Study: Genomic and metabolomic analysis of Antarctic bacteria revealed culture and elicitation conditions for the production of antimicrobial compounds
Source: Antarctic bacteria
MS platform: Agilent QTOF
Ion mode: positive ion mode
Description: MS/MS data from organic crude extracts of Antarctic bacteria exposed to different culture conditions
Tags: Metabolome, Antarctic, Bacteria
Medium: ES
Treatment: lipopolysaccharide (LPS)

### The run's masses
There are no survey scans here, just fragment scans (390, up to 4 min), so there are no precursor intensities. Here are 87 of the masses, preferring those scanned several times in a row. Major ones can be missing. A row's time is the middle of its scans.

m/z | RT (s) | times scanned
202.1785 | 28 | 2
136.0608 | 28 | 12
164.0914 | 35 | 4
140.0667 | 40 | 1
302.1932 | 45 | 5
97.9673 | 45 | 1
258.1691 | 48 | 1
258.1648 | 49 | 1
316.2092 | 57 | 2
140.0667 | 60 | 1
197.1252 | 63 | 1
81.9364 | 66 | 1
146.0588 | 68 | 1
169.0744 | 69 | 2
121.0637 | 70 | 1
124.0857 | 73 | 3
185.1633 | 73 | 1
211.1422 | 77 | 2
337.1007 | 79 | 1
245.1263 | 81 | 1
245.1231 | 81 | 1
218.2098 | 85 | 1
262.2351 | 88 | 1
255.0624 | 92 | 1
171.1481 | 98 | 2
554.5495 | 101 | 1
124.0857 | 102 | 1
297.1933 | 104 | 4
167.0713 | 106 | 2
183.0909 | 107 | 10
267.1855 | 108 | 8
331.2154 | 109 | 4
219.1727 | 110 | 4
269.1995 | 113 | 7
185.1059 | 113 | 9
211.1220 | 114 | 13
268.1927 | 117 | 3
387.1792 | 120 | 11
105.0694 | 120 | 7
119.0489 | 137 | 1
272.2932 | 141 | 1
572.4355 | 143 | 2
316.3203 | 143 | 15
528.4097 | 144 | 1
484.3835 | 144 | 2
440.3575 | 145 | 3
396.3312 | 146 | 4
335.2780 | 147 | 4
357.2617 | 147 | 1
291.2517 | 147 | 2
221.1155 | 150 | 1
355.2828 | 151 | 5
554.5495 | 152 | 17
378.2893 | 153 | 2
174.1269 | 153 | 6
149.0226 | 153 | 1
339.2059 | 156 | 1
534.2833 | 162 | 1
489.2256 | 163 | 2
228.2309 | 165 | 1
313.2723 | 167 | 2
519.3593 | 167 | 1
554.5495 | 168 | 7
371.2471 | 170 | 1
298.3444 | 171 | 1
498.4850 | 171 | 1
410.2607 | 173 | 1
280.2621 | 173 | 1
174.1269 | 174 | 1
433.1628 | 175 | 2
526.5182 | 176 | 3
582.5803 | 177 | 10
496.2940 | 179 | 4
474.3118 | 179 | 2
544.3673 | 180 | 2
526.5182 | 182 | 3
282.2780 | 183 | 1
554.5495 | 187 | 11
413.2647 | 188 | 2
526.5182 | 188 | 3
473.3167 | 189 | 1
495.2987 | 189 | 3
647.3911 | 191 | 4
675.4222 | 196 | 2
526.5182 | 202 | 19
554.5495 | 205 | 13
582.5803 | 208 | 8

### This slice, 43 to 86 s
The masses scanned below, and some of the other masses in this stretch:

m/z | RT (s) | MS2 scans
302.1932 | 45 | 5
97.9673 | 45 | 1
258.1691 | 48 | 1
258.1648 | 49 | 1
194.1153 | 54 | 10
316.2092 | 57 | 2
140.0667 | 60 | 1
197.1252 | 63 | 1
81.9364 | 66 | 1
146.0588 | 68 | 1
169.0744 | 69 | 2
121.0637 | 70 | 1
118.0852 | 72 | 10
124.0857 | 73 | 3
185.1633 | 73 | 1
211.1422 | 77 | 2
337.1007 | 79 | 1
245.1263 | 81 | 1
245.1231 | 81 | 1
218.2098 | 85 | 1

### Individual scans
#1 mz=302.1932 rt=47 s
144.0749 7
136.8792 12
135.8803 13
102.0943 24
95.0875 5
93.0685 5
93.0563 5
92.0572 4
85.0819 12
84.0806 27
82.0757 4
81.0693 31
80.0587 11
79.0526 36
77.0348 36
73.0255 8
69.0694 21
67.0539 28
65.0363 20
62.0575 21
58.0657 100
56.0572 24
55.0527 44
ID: Ion formula probably C15H28NO5+. This scan alone may not settle the call.
Possible structures for C15H27NO5 [M+H]+ (probability): CC1(C)CC(OC(=O)CCC(=O)O)CC(C)(C)N1CCO, p=13%; CCON1C(C)(C)CC(OC(=O)CCC(=O)O)CC1(C)C, p=11%; CC(O)N1C(C)(C)CC(OC(=O)CCC(=O)O)CC1(C)C, p=7%; 2-(2,2,6,6-tetramethylpiperidin-4-yl)oxyhexanedioic acid, CC1(C)CC(OC(CCCC(=O)O)C(=O)O)CC(C)(C)N1, p=4%; something else, p=65%
Peaks: 93.0685 = C7H9+; 84.0806 = C5H10N+; 81.0693 = C6H9+; 79.0526 = C6H7+; 69.0694 = C5H9+; 67.0539 = C5H7+; 58.0657 = C3H8N+; 55.0527 = C4H7+

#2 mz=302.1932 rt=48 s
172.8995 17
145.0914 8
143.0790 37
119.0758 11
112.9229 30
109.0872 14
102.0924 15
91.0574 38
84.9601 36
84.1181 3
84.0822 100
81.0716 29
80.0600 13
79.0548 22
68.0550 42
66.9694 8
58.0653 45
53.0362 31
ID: Ion formula probably C15H28NO5+. This scan alone may not settle the call. Much of the strong signal is not assigned to this ion.

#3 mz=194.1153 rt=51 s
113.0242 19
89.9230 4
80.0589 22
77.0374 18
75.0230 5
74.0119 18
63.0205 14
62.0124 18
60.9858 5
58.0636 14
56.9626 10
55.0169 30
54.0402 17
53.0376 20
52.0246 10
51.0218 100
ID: Ion formula probably C11H16NO2+.
Peaks: 77.0374 = C6H5+; 58.0636 = C3H8N+; 55.0169 = C3H3O+; 53.0376 = C4H5+; 51.0218 = C4H3+

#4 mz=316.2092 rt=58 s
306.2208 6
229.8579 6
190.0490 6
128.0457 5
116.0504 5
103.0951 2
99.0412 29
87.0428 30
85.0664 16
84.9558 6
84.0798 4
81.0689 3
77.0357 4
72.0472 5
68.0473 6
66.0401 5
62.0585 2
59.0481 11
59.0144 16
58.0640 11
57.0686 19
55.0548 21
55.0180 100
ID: Ion formula probably C16H30NO5+.
Peaks: 116.0504 = C8H6N+; 87.0428 = C4H7O2+; 59.0481 = C3H7O+; 58.0640 = C3H8N+; 57.0686 = C4H9+; 55.0548 = C4H7+; 55.0180 = C3H3O+

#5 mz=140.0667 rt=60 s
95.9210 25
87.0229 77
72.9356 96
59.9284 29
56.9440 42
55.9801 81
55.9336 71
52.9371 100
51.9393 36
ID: Ion formula probably C5H11NNaO2+. This ion alone may not settle the call. Much of the strong signal is not assigned to this ion.

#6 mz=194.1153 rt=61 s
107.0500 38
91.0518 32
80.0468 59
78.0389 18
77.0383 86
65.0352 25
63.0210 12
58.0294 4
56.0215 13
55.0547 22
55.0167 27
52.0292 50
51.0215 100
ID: Ion formula probably C11H16NO2+.
Peaks: 107.0500 = C7H7O+ loss of C4H9NO; 77.0383 = C6H5+; 55.0547 = C4H7+; 55.0167 = C3H3O+; 51.0215 = C4H3+

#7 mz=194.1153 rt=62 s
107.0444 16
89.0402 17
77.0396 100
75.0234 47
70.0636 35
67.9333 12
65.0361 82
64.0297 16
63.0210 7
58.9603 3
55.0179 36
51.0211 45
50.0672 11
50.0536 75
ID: Ion formula probably C11H16NO2+.
Peaks: 77.0396 = C6H5+; 70.0636 = C4H8N+; 55.0179 = C3H3O+; 51.0211 = C4H3+

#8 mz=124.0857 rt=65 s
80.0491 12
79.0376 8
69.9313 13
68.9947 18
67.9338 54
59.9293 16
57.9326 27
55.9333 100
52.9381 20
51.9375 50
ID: Likely inorganic or metal-containing ion.

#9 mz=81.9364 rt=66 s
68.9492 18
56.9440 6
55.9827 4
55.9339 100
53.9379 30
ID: Likely inorganic or metal-containing ion.

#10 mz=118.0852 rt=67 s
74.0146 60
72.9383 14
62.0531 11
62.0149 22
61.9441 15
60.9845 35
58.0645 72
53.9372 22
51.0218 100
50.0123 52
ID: Composition C5H12NO2+; not identified further. This scan alone may not settle the call. Much of the strong signal is not assigned to this ion.

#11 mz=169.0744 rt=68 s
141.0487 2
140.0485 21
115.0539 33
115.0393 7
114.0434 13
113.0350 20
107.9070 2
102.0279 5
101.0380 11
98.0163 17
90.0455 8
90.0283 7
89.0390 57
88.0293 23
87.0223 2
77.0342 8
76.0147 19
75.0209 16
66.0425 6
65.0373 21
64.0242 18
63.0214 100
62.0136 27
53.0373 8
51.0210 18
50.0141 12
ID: Tentatively Norharman, c1ccc2c(c1)[nH]c1cnccc12 (C11H8N2, [M+H]+).
Possible structures for C11H8N2 [M+H]+ (probability): Norharman, c1ccc2c(c1)[nH]c1cnccc12, p=52%; C1=Cc2c[nH]c3cccc(c23)C=N1, p=4%; something else, p=44%
Peaks: 140.0485 = C10H6N+ loss of CH3N; 115.0539 = C9H7+ loss of C2H2N2; 101.0380 = C8H5+ loss of C3H4N2; 89.0390 = C7H5+ loss of C4H4N2; 65.0373 = C5H5+; 63.0214 = C5H3+; 53.0373 = C4H5+

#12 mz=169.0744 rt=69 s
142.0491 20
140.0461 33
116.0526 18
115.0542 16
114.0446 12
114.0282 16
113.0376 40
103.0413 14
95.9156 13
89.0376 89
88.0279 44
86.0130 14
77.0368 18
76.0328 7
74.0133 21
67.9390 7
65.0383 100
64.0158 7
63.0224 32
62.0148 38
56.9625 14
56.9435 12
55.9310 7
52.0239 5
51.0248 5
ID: Tentatively Norharman, c1ccc2c(c1)[nH]c1cnccc12 (C11H8N2, [M+H]+).
Possible structures for C11H8N2 [M+H]+ (probability): Norharman, c1ccc2c(c1)[nH]c1cnccc12, p=51%; C1=Cc2c[nH]c3cccc(c23)C=N1, p=4%; something else, p=45%
Peaks: 115.0542 = C9H7+ loss of C2H2N2; 113.0376 = C9H5+ loss of C2H4N2; 89.0376 = C7H5+ loss of C4H4N2; 77.0368 = C6H5+ loss of C5H4N2; 65.0383 = C5H5+; 63.0224 = C5H3+

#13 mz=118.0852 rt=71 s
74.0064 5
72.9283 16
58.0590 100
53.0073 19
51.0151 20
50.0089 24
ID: Ion formula probably C5H12NO2+. Much of the strong signal is not assigned to this ion.

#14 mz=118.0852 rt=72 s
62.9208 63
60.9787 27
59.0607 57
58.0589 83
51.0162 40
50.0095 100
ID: Ion formula probably C5H12NO2+. Much of the strong signal is not assigned to this ion.

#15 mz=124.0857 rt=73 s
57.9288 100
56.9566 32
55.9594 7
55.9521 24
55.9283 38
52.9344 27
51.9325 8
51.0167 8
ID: Likely inorganic or metal-containing ion. This scan alone may not settle the call.

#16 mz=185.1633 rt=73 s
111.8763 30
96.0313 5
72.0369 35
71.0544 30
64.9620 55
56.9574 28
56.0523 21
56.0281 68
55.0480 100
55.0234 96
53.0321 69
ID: Ion formula probably C10H21N2O+. This scan alone may not settle the call. Much of the strong signal is not assigned to this ion.

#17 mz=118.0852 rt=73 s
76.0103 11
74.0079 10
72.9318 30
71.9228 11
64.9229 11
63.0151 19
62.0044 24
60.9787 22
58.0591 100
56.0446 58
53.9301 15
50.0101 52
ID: Ion formula probably C5H12NO2+. This scan alone may not settle the call. Much of the strong signal is not assigned to this ion.

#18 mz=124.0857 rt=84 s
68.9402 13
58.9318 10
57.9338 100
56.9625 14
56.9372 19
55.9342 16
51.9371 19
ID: Likely inorganic or metal-containing ion.

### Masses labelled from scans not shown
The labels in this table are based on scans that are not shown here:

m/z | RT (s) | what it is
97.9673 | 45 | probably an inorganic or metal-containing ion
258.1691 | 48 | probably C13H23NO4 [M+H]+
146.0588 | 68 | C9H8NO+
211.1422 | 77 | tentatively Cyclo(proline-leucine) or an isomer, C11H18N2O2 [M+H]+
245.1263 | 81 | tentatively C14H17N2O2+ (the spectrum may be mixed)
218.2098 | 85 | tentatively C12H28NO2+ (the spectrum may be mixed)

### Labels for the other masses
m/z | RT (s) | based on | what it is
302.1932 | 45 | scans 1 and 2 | tentatively C15H28NO5+
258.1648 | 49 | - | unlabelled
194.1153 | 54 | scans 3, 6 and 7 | tentatively C11H16NO2+
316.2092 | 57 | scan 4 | tentatively C16H30NO5+
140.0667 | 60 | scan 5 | tentatively C5H11NNaO2+ (the spectrum may be mixed)
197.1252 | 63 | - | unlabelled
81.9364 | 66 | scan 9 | probably an inorganic or metal-containing ion
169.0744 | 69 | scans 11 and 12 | tentatively Norharman, C11H8N2 [M+H]+
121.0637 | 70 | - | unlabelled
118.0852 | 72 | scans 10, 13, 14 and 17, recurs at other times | probably C5H12NO2+ (the spectrum may be mixed) (perhaps background, or a peak's tail)
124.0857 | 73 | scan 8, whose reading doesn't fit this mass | unlabelled
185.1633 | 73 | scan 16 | tentatively C10H21N2O+ (the spectrum may be mixed)
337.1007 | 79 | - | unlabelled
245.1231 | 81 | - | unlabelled